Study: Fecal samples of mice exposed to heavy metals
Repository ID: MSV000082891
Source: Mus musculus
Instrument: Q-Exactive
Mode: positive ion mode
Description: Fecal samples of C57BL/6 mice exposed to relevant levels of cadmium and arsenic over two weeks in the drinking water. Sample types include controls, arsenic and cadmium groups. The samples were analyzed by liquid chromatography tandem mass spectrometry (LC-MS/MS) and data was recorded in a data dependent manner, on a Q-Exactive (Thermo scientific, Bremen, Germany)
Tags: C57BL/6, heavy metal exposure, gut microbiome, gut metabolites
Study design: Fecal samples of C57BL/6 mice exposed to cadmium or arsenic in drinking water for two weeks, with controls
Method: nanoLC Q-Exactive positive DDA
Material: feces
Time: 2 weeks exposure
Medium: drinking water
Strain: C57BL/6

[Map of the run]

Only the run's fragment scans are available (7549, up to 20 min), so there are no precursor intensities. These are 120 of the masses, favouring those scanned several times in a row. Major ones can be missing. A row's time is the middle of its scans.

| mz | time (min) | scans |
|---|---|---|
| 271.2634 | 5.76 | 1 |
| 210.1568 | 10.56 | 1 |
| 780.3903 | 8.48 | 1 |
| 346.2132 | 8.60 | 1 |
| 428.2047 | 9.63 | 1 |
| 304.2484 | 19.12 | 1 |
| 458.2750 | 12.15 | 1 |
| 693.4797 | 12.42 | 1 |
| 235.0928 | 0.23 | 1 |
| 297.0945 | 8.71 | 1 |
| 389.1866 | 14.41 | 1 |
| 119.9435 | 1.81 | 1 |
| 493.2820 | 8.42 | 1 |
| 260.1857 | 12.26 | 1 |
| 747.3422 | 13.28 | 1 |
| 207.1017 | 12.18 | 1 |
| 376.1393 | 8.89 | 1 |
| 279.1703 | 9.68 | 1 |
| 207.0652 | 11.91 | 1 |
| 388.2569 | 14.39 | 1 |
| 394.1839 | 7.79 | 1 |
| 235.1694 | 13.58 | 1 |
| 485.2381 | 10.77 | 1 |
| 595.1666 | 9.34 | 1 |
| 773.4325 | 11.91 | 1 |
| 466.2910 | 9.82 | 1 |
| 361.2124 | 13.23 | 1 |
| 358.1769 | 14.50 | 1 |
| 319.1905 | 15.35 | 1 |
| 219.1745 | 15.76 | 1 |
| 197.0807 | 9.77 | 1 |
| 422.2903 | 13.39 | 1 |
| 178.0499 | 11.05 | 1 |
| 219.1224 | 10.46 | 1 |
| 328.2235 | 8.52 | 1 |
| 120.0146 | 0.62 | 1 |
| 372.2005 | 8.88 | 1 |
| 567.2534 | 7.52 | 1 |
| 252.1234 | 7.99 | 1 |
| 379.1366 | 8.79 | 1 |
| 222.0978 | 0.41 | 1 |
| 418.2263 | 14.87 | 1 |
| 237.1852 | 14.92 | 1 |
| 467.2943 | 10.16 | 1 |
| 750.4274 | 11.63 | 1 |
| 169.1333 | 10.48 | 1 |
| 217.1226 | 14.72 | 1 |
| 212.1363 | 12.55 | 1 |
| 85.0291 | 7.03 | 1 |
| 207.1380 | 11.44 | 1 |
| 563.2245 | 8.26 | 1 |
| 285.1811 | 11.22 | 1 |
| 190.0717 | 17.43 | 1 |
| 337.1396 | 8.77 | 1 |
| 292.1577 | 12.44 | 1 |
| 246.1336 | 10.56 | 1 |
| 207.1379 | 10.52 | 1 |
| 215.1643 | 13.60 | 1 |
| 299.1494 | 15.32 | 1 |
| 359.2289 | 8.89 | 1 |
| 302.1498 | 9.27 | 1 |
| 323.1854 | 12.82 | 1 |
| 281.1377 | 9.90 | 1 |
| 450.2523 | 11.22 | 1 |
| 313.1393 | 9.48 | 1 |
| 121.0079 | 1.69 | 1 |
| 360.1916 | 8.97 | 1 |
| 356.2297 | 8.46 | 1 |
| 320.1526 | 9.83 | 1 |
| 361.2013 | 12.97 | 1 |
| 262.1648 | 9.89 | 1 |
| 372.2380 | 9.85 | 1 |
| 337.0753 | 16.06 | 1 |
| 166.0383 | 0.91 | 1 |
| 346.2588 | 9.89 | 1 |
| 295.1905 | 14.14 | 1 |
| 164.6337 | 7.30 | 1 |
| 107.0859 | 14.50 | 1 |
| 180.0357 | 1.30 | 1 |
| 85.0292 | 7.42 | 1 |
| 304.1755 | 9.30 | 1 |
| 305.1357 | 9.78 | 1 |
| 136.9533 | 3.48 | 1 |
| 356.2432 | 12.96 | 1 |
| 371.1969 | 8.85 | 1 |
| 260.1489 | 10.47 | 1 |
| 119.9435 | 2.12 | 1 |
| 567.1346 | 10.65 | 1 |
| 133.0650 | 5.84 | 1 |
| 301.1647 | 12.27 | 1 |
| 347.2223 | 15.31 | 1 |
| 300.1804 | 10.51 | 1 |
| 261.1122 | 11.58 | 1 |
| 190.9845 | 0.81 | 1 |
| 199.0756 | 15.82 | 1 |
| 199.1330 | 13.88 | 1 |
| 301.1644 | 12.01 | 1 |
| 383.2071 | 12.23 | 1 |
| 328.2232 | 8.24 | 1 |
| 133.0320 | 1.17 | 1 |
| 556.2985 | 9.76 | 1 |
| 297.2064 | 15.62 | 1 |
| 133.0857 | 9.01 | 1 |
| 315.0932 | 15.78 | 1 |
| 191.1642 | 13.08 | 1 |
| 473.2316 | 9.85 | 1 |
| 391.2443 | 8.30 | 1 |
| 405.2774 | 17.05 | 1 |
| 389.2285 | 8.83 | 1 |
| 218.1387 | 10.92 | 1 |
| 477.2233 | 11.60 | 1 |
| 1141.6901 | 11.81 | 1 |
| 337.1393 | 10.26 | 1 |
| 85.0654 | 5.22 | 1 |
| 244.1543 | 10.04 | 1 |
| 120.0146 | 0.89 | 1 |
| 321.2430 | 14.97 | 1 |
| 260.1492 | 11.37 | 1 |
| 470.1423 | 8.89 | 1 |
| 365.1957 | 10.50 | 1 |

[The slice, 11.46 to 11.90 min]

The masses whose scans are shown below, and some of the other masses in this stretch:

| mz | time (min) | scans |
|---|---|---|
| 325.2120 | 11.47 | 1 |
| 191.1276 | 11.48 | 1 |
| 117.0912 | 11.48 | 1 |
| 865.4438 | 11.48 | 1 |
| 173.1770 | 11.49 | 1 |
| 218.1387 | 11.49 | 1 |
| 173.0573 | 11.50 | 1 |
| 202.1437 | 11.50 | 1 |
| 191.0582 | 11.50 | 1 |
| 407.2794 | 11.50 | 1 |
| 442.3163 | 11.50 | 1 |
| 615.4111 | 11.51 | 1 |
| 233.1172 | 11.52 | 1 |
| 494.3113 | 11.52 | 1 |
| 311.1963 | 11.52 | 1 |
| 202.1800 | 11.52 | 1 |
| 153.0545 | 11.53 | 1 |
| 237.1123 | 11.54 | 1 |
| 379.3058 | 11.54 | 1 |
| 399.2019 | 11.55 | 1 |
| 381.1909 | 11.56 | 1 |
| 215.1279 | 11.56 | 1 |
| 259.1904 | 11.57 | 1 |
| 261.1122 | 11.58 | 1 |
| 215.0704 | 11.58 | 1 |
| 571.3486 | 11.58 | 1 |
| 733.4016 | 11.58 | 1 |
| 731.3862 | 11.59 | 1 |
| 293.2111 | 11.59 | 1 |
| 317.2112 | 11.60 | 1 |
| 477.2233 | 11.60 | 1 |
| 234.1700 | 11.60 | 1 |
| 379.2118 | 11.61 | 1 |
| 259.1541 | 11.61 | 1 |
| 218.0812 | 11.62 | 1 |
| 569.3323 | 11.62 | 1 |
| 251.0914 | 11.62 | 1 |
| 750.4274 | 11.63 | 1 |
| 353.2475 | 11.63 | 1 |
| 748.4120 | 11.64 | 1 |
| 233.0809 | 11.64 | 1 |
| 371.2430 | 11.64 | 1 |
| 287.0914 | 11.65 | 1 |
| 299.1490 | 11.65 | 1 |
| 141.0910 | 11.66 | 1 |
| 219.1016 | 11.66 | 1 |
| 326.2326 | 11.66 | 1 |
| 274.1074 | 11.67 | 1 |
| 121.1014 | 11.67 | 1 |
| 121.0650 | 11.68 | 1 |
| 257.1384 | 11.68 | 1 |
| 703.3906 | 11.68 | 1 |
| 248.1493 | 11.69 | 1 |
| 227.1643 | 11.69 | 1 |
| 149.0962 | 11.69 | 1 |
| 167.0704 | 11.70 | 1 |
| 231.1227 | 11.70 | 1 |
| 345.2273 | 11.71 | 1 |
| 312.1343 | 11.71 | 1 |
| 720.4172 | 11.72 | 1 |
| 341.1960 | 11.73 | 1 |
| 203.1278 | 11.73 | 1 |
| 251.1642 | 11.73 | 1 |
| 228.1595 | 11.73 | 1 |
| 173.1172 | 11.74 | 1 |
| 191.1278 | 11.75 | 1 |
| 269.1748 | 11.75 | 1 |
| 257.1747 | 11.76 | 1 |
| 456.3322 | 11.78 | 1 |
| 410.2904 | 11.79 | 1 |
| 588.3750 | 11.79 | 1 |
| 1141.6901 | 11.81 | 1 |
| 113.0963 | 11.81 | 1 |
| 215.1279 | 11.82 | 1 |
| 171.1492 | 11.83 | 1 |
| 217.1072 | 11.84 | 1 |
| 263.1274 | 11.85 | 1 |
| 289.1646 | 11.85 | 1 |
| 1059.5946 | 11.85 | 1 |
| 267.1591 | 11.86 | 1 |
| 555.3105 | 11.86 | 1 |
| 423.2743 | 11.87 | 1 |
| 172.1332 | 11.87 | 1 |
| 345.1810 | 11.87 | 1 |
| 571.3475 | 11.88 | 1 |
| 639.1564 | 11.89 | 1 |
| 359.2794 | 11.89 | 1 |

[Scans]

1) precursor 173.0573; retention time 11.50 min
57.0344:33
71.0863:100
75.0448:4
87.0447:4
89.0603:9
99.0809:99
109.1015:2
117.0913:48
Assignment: Composition C9H10NaO2+; not identified further. This ion alone may not settle the call. Some main peaks are unassigned, so the spectrum may be mixed.

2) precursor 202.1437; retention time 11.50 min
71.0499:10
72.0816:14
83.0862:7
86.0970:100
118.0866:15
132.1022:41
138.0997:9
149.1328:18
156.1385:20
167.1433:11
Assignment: Likely formula C10H19NO3 ([M+H]+, ion C10H20NO3+).
Peaks:
- 71.0499 C4H7O+
- 72.0816 C4H10N+
- 83.0862 C6H11+
- 86.0970 C5H12N+
- 118.0866 C5H12NO2+
- 132.1022 C6H14NO2+
- 156.1385 C9H18NO+

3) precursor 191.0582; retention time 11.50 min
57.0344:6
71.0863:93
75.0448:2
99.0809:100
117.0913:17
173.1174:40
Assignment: By mass alone: 99.0809 C6H11O+, 71.0863 C5H11+, 57.0344 C3H5O+. No formula scored well. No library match.

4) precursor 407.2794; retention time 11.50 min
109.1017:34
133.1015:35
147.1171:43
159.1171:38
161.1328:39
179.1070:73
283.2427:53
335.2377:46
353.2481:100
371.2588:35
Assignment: Precursor loses 2 H2O to 371.2588, 3 H2O to 353.2481. By mass alone: 161.1328 C12H17+, 159.1171 C12H15+, 147.1171 C11H15+, 133.1015 C10H13+, 109.1017 C8H13+. No formula scored well. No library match.

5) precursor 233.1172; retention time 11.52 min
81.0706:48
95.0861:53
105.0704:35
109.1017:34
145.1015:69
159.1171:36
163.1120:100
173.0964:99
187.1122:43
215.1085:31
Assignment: Composition C14H17O3+; not identified further.
Peaks:
- 81.0706 C6H9+
- 95.0861 C7H11+
- 105.0704 C8H9+
- 109.1017 C8H13+
- 145.1015 C11H13+
- 159.1171 C12H15+
- 163.1120 C11H15O+
- 173.0964 C12H13O+
- 187.1122 C13H15O+
- 215.1085 C14H15O2+

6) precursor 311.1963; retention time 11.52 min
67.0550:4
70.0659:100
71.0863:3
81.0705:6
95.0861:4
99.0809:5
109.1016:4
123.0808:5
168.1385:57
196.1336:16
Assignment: Likely formula C16H26N2O4 ([M+H]+, ion C16H27N2O4+). Class: Carboxylic acids and derivatives.
Peaks:
- 70.0659 C4H8N+
- 81.0705 C6H9+
- 99.0809 C6H11O+
- 123.0808 C8H11O+
- 168.1385 C10H18NO+
- 196.1336 C11H18NO2+
Candidates for C16H26N2O4 [M+H]+, with the chance of each:
- CCCCCC(=O)N1CCCC1C(=O)N1CCCC1C(=O)O (in silico) 0.16
- not listed 0.84

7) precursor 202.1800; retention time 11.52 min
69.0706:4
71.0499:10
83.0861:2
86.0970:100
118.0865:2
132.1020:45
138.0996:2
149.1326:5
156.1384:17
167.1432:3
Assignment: Likely formula C11H23NO2 ([M+H]+, ion C11H24NO2+).
Peaks:
- 71.0499 C4H7O+
- 86.0970 C5H12N+
- 132.1020 C6H14NO2+
- 149.1326 C11H17+
- 156.1384 C9H18NO+

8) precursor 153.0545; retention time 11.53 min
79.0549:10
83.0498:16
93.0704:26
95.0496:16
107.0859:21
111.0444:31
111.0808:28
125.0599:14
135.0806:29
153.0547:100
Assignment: Composition C8H9O3+; not identified further.
Peaks:
- 79.0549 C6H7+
- 83.0498 C5H7O+
- 95.0496 C6H7O+
- 111.0444 C6H7O2+
- 125.0599 C7H9O2+
- 153.0547 C8H9O3+ precursor

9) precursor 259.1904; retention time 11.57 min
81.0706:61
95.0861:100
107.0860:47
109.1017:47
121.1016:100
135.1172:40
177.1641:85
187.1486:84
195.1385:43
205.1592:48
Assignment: Likely formula C14H26O4 ([M+H]+, ion C14H27O4+).
Peaks:
- 81.0706 C6H9+
- 95.0861 C7H11+
- 107.0860 C8H11+
- 109.1017 C8H13+
- 121.1016 C9H13+
- 135.1172 C10H15+
- 177.1641 C13H21+
- 187.1486 C14H19+
- 195.1385 C12H19O2+
- 205.1592 C14H21O+

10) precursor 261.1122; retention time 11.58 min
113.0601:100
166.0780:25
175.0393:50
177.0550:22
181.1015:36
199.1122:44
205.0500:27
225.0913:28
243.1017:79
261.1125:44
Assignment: Composition C15H17O4+; not identified further.
Peaks:
- 113.0601 C6H9O2+
- 166.0780 C13H10+•
- 175.0393 C10H7O3+
- 177.0550 C10H9O3+
- 181.1015 C14H13+
- 199.1122 C14H15O+
- 205.0500 C11H9O4+
- 225.0913 C15H13O2+
- 243.1017 C15H15O3+
- 261.1125 C15H17O4+ precursor

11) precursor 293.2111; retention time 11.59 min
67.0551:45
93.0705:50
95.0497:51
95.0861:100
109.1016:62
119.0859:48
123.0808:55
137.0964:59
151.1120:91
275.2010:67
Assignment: Composition C18H29O3+; not identified further.
Peaks:
- 67.0551 C5H7+
- 93.0705 C7H9+
- 95.0497 C6H7O+
- 95.0861 C7H11+
- 109.1016 C8H13+
- 119.0859 C9H11+
- 123.0808 C8H11O+
- 137.0964 C9H13O+
- 151.1120 C10H15O+
- 275.2010 C18H27O2+

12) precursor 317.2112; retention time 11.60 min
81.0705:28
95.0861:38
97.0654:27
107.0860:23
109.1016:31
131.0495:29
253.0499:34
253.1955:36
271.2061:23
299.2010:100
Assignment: Composition C20H29O3+; not identified further.
Peaks:
- 81.0705 C6H9+
- 95.0861 C7H11+
- 97.0654 C6H9O+
- 107.0860 C8H11+
- 109.1016 C8H13+
- 131.0495 C9H7O+
- 253.1955 C19H25+
- 271.2061 C19H27O+
- 299.2010 C20H27O2+

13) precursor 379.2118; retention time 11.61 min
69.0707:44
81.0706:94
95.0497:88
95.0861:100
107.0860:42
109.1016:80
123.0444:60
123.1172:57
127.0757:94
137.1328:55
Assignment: Likely formula C21H30O6 ([M+H]+, ion C21H31O6+).
Peaks:
- 69.0707 C5H9+
- 81.0706 C6H9+
- 95.0497 C6H7O+
- 95.0861 C7H11+
- 107.0860 C8H11+
- 109.1016 C8H13+
- 123.0444 C7H7O2+
- 123.1172 C9H15+
- 127.0757 C7H11O2+
- 137.1328 C10H17+

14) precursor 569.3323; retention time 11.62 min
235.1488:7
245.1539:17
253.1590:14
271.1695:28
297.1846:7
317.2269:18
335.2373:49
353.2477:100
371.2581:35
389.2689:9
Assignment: Likely formula C30H48O10 ([M+H]+, ion C30H49O10+). Some main peaks are unassigned, so the spectrum may be mixed.

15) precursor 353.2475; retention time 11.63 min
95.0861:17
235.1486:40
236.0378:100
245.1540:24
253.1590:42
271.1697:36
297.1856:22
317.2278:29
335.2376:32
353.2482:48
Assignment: Composition C24H33O2+; not identified further. Class: Steroids and steroid derivatives.
Peaks:
- 95.0861 C7H11+
- 235.1486 C18H19+
- 245.1540 C16H21O2+
- 253.1590 C18H21O+
- 271.1697 C18H23O2+
- 297.1856 C20H25O2+
- 317.2278 C24H29+
- 335.2376 C24H31O+
- 353.2482 C24H33O2+ precursor

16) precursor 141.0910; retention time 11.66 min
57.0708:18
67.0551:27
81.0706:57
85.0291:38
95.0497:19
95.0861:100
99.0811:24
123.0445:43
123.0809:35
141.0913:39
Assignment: Likely formula C8H12O2 ([M+H]+, ion C8H13O2+).
Peaks:
- 57.0708 C4H9+
- 67.0551 C5H7+
- 81.0706 C6H9+
- 85.0291 C4H5O2+
- 95.0497 C6H7O+
- 95.0861 C7H11+
- 99.0811 C6H11O+
- 123.0809 C8H11O+
- 141.0913 C8H13O2+ precursor

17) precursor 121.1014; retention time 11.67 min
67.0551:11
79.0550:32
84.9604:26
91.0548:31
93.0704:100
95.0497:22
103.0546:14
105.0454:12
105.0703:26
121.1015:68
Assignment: Composition C9H13+; not identified further.
Peaks:
- 67.0551 C5H7+
- 79.0550 C6H7+
- 91.0548 C7H7+
- 93.0704 C7H9+
- 105.0703 C8H9+
- 121.1015 C9H13+ precursor
Candidates for C9H14O [M+H-H2O]+, with the chance of each:
- 2-methylocta-3,5,7-trien-2-ol, C=CC=CC=CC(C)(C)O 0.06
- nona-3,5,7-trien-2-ol, CC=CC=CC=CC(C)O 0.06
- 2,6-dimethylhept-5-en-3-yn-2-ol, CC(C)=CC#CC(C)(C)O 0.04
- not listed 0.84

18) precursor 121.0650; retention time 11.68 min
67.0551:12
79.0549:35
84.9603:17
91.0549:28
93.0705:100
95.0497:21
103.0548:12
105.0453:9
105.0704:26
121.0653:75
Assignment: Composition C8H9O+; not identified further.
Peaks:
- 67.0551 C5H7+
- 79.0549 C6H7+
- 91.0549 C7H7+
- 93.0705 C7H9+
- 95.0497 C6H7O+
- 103.0548 C8H7+
- 121.0653 C8H9O+ precursor

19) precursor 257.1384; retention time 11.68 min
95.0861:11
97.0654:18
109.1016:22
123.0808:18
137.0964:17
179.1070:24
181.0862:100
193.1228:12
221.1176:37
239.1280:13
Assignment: Likely formula C13H20O5 ([M+H]+, ion C13H21O5+).
Peaks:
- 95.0861 C7H11+
- 97.0654 C6H9O+
- 109.1016 C8H13+
- 123.0808 C8H11O+
- 137.0964 C9H13O+
- 179.1070 C11H15O2+
- 181.0862 C10H13O3+
- 193.1228 C12H17O2+
- 221.1176 C13H17O3+
- 239.1280 C13H19O4+

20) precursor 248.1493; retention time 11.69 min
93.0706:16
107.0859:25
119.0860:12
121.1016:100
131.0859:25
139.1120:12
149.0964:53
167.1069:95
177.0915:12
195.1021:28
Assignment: Likely formula C11H18O5 ([M+NH4]+, ion C11H22NO5+).
Peaks:
- 93.0706 C7H9+
- 107.0859 C8H11+
- 119.0860 C9H11+
- 121.1016 C9H13+
- 131.0859 C10H11+
- 139.1120 C9H15O+
- 149.0964 C10H13O+
- 167.1069 C10H15O2+
- 177.0915 C11H13O2+
- 195.1021 C11H15O3+

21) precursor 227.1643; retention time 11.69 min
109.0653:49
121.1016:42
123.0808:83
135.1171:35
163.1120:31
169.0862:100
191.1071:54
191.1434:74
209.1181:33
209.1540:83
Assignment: Likely formula C13H22O3 ([M+H]+, ion C13H23O3+).
Peaks:
- 109.0653 C7H9O+
- 121.1016 C9H13+
- 123.0808 C8H11O+
- 135.1171 C10H15+
- 163.1120 C11H15O+
- 169.0862 C9H13O3+
- 191.1434 C13H19O+
- 209.1540 C13H21O2+

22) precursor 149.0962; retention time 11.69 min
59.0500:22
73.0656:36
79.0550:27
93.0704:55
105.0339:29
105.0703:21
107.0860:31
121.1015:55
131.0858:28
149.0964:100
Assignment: Composition C10H13O+; not identified further.
Peaks:
- 59.0500 C3H7O+
- 73.0656 C4H9O+
- 79.0550 C6H7+
- 93.0704 C7H9+
- 105.0339 C7H5O+
- 105.0703 C8H9+
- 107.0860 C8H11+
- 121.1015 C9H13+
- 131.0858 C10H11+
- 149.0964 C10H13O+ precursor

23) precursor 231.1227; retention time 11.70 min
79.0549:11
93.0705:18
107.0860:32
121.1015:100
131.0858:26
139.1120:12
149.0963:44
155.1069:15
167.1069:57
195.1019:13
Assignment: Appears at about the same time as scan 20, and the two masses fit one molecule, C11H18O5, as [M+NH4]+ there and [M+H]+ here. That would make the ion C11H19O5+.
Peaks:
- 79.0549 C6H7+
- 93.0705 C7H9+
- 107.0860 C8H11+
- 121.1015 C9H13+
- 131.0858 C10H11+
- 139.1120 C9H15O+
- 149.0963 C10H13O+
- 155.1069 C9H15O2+
- 167.1069 C10H15O2+
- 195.1019 C11H15O3+

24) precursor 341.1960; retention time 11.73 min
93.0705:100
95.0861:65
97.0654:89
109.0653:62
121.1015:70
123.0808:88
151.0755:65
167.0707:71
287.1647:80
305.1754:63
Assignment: Composition C18H29O6+; not identified further.
Peaks:
- 93.0705 C7H9+
- 95.0861 C7H11+
- 97.0654 C6H9O+
- 109.0653 C7H9O+
- 121.1015 C9H13+
- 123.0808 C8H11O+
- 151.0755 C9H11O2+
- 167.0707 C9H11O3+
- 287.1647 C18H23O3+
- 305.1754 C18H25O4+

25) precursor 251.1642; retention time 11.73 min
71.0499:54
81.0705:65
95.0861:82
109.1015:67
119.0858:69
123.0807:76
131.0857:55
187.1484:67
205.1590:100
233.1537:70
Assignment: Composition C15H23O3+; not identified further.
Peaks:
- 71.0499 C4H7O+
- 81.0705 C6H9+
- 95.0861 C7H11+
- 109.1015 C8H13+
- 119.0858 C9H11+
- 123.0807 C8H11O+
- 131.0857 C10H11+
- 187.1484 C14H19+
- 205.1590 C14H21O+
- 233.1537 C15H21O2+

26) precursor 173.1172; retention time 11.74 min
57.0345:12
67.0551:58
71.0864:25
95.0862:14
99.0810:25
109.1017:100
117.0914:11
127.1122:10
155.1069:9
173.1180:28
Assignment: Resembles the [M+H]+ spectrum of FA 9:2 (m/z 155.1067); the precursor differs by +H2O. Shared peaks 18, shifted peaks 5. Ion formula C9H17O3+. Suggests water added: a hydrated form, or a less dehydrated ion of the same compound. The formula is firmer than the structure.
Peaks:
- 57.0345 C3H5O+
- 67.0551 C5H7+
- 95.0862 C7H11+
- 99.0810 C6H11O+
- 109.1017 C8H13+
- 117.0914 C6H13O2+
- 127.1122 C8H15O+
- 155.1069 C9H15O2+
- 173.1180 C9H17O3+ precursor

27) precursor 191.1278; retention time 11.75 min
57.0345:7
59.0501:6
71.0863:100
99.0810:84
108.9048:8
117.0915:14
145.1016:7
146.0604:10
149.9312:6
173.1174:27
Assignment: Likely formula C9H18O4 ([M+H]+, ion C9H19O4+).
Peaks:
- 57.0345 C3H5O+
- 59.0501 C3H7O+
- 71.0863 C5H11+
- 99.0810 C6H11O+
- 117.0915 C6H13O2+
- 173.1174 C9H17O3+
Candidates for C9H18O4 [M+H]+, with the chance of each:
- [(2R)-2,3-dihydroxypropyl] hexanoate, CCCCCC(=O)OCC(O)CO 0.49
- not listed 0.51

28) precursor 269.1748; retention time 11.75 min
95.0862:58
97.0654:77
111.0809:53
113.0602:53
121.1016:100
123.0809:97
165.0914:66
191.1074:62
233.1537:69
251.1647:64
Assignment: Composition C15H25O4+; not identified further.
Peaks:
- 95.0862 C7H11+
- 97.0654 C6H9O+
- 111.0809 C7H11O+
- 113.0602 C6H9O2+
- 121.1016 C9H13+
- 123.0809 C8H11O+
- 165.0914 C10H13O2+
- 191.1074 C12H15O2+
- 233.1537 C15H21O2+
- 251.1647 C15H23O3+

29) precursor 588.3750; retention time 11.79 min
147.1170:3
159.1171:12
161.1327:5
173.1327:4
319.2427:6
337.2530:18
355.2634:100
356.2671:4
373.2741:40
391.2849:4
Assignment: Likely formula C30H50O10 ([M+NH4]+, ion C30H54NO10+). Some main peaks are unassigned, so the spectrum may be mixed.

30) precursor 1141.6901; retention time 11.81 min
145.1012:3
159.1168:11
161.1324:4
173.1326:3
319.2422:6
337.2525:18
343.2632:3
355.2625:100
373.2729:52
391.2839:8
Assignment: Comes out with scan 29, and the two masses fit one molecule, C30H50O10, as [M+NH4]+ there and [2M+H]+ here. That would make the ion C60H101O20+.

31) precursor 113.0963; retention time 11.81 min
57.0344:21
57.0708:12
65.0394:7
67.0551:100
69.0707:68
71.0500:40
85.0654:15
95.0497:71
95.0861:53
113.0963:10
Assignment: Likely formula C7H12O ([M+H]+, ion C7H13O+).
Peaks:
- 57.0344 C3H5O+
- 57.0708 C4H9+
- 65.0394 C5H5+
- 67.0551 C5H7+
- 69.0707 C5H9+
- 71.0500 C4H7O+
- 85.0654 C5H9O+
- 95.0861 C7H11+
- 113.0963 C7H13O+ precursor
Candidates for C7H12O [M+H]+, with the chance of each:
- 4-Heptenal, CCC=CCCC=O 0.08
- 1-Hepten-3-one, C=CC(=O)CCCC 0.04
- 3-ethylpenta-1,4-dien-3-ol, C=CC(O)(C=C)CC 0.04
- 1,6-Heptadien-4-ol, C=CCC(O)CC=C 0.03
- not listed 0.81

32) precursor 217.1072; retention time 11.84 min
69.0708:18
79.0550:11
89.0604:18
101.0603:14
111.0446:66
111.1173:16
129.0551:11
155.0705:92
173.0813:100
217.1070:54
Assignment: Likely formula C10H16O5 ([M+H]+, ion C10H17O5+).
Peaks:
- 69.0708 C5H9+
- 79.0550 C6H7+
- 89.0604 C4H9O2+
- 101.0603 C5H9O2+
- 111.0446 C6H7O2+
- 111.1173 C8H15+
- 129.0551 C6H9O3+
- 155.0705 C8H11O3+
- 173.0813 C8H13O4+
- 217.1070 C10H17O5+ precursor

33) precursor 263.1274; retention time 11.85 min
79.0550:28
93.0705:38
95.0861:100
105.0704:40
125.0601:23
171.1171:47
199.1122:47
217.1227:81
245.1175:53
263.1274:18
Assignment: Likely formula C15H18O4 ([M+H]+, ion C15H19O4+).
Peaks:
- 79.0550 C6H7+
- 93.0705 C7H9+
- 95.0861 C7H11+
- 105.0704 C8H9+
- 125.0601 C7H9O2+
- 171.1171 C13H15+
- 199.1122 C14H15O+
- 217.1227 C14H17O2+
- 245.1175 C15H17O3+
- 263.1274 C15H19O4+ precursor

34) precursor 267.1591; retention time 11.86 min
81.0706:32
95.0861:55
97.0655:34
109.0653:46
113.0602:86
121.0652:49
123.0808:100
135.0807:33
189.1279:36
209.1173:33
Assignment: Composition C15H23O4+; not identified further.
Peaks:
- 81.0706 C6H9+
- 95.0861 C7H11+
- 97.0655 C6H9O+
- 109.0653 C7H9O+
- 113.0602 C6H9O2+
- 121.0652 C8H9O+
- 123.0808 C8H11O+
- 135.0807 C9H11O+
- 189.1279 C13H17O+
- 209.1173 C12H17O3+
Candidates, with the chance of each:
- Dihydroartemisinin, CC1CCC2C(C)C(O)OC3OC4(C)CCC1C32OO4 as [M+H-H2O]+ 0.08
- CC1=COC2OC3(C)CCC4C(C)CCC1C24OO3 as [M+H]+ 0.05
- Deoxyartemisinin, CC1CCC2C(C)C(=O)OC3OC4(C)CCC1C32O4 as [M+H]+ 0.04
- not listed 0.83

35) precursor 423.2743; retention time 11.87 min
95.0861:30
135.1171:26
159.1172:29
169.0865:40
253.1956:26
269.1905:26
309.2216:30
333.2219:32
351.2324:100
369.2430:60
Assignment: Likely formula C24H38O6 ([M+H]+, ion C24H39O6+). Class: Steroids and steroid derivatives.
Peaks:
- 95.0861 C7H11+
- 135.1171 C10H15+
- 159.1172 C12H15+
- 169.0865 C9H13O3+
- 309.2216 C22H29O+
- 333.2219 C24H29O+
- 351.2324 C24H31O2+
- 369.2430 C24H33O3+

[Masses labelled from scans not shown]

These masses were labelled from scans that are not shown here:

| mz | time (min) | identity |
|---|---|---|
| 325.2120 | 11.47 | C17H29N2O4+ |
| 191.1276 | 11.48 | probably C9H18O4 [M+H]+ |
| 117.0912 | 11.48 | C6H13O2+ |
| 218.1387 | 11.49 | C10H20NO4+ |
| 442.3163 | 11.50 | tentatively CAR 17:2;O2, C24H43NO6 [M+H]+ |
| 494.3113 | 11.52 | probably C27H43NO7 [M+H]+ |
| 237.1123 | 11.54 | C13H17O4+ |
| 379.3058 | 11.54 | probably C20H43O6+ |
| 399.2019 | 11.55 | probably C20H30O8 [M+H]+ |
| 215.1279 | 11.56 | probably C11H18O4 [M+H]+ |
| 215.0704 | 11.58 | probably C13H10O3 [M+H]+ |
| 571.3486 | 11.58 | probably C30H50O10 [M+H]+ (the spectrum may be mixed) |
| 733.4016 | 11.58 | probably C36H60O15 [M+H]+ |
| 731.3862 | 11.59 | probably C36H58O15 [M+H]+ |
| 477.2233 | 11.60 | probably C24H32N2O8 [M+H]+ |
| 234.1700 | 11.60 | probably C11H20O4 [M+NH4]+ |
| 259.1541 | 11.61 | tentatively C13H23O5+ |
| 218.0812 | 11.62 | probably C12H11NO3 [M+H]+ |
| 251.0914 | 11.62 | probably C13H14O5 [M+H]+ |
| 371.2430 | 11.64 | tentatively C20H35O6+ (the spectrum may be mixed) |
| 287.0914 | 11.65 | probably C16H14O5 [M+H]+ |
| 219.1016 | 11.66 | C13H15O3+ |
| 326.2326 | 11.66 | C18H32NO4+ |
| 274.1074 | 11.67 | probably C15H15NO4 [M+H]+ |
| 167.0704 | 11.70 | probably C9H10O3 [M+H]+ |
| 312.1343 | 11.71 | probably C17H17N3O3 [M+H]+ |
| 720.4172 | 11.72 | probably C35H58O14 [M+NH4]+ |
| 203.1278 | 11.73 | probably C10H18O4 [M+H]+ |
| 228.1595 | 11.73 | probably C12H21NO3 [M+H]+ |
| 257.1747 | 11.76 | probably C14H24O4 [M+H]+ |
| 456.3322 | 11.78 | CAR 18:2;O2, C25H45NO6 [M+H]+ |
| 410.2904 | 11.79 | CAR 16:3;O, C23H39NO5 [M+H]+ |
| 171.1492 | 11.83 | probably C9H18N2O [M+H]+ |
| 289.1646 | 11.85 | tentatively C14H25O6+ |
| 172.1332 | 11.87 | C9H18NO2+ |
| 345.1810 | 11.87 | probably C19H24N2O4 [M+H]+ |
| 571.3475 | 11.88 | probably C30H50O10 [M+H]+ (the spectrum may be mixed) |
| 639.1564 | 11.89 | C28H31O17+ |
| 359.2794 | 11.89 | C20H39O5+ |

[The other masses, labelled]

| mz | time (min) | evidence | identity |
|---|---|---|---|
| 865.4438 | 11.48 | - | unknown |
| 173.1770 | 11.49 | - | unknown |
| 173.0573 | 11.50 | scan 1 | probably C9H10NaO2+ (the spectrum may be mixed) |
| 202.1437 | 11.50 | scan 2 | probably C10H19NO3 [M+H]+ |
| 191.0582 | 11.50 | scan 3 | unknown |
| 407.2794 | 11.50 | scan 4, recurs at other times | unknown (perhaps background, or a peak's tail) |
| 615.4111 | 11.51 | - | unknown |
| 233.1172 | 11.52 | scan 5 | C14H17O3+ |
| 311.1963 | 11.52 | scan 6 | probably C16H26N2O4 [M+H]+ |
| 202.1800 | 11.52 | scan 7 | probably C11H23NO2 [M+H]+ |
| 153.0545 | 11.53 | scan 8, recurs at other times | C8H9O3+ (perhaps background, or a peak's tail) |
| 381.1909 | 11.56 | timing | probably [M+H-H2O]+ of the molecule that gives 399.2019 (C20H30O8) |
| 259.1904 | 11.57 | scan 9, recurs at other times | probably C14H26O4 [M+H]+ (perhaps background, or a peak's tail) |
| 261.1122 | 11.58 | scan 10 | C15H17O4+ |
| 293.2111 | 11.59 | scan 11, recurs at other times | C18H29O3+ (perhaps background, or a peak's tail) |
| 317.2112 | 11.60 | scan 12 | C20H29O3+ |
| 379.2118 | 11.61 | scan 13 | probably C21H30O6 [M+H]+ |
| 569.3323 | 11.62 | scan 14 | probably C30H48O10 [M+H]+ (the spectrum may be mixed) |
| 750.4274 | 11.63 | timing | probably [M+NH4]+ of the molecule that gives 733.4016 (C36H60O15) |
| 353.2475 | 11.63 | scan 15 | C24H33O2+ |
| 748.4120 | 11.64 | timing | probably [M+NH4]+ of the molecule that gives 731.3862 (C36H58O15) |
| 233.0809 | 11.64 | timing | probably [M+H-H2O]+ of the molecule that gives 251.0914 (C13H14O5) |
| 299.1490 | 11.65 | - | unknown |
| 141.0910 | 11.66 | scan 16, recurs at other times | probably C8H12O2 [M+H]+ (perhaps background, or a peak's tail) |
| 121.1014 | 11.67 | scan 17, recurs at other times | C9H13+ (perhaps background, or a peak's tail) |
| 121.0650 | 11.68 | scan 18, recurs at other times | C8H9O+ (perhaps background, or a peak's tail) |
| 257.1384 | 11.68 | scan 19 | probably C13H20O5 [M+H]+ |
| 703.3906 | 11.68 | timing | probably [M+H]+ of the molecule that gives 720.4172 (C35H58O14) |
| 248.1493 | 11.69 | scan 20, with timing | probably [M+NH4]+ of the molecule that gives 231.1227 (C11H18O5) |
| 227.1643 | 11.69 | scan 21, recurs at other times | probably C13H22O3 [M+H]+ (perhaps background, or a peak's tail) |
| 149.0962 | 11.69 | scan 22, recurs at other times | C10H13O+ (perhaps background, or a peak's tail) |
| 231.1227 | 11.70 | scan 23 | probably C11H18O5 [M+H]+ |
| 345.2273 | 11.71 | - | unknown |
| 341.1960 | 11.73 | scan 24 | C18H29O6+ |
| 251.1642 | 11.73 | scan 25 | C15H23O3+ |
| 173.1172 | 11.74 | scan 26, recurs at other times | C9H17O3+ (perhaps background, or a peak's tail) |
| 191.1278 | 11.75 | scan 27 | probably C9H18O4 [M+H]+ |
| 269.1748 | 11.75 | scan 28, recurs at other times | C15H25O4+ (perhaps background, or a peak's tail) |
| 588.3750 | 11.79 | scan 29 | probably C30H50O10 [M+NH4]+ (the spectrum may be mixed) |
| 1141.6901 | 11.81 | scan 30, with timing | probably [2M+H]+ of the molecule that gives 588.3750 (C30H50O10) |
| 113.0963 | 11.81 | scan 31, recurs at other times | probably C7H12O [M+H]+ (perhaps background, or a peak's tail) |
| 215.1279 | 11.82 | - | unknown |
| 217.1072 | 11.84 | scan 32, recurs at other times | probably C10H16O5 [M+H]+ (perhaps background, or a peak's tail) |
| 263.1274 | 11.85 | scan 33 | probably C15H18O4 [M+H]+ |
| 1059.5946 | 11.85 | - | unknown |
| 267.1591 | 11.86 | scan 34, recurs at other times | C15H23O4+ (perhaps background, or a peak's tail) |
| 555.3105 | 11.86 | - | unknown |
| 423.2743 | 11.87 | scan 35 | probably C24H38O6 [M+H]+ |

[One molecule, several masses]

- At 11.55 min, 2 masses probably come from one molecule, C20H30O8: 399.2019 [M+H]+ and 381.1909 [M+H-H2O]+.
- At 11.58 min, 2 masses probably come from one molecule, C36H60O15: 733.4016 [M+H]+ and 750.4274 [M+NH4]+.
- At 11.59 min, 2 masses probably come from one molecule, C36H58O15: 731.3862 [M+H]+ and 748.4120 [M+NH4]+.
- At 11.62 min, 2 masses probably come from one molecule, C13H14O5: 251.0914 [M+H]+ and 233.0809 [M+H-H2O]+.
- At 11.70 min, 2 masses probably come from one molecule, C11H18O5: 231.1227 [M+H]+ and 248.1493 [M+NH4]+.
- At 11.72 min, 2 masses probably come from one molecule, C35H58O14: 720.4172 [M+NH4]+ and 703.3906 [M+H]+.
- At 11.79 min, 2 masses probably come from one molecule, C30H50O10: 588.3750 [M+NH4]+ and 1141.6901 [2M+H]+.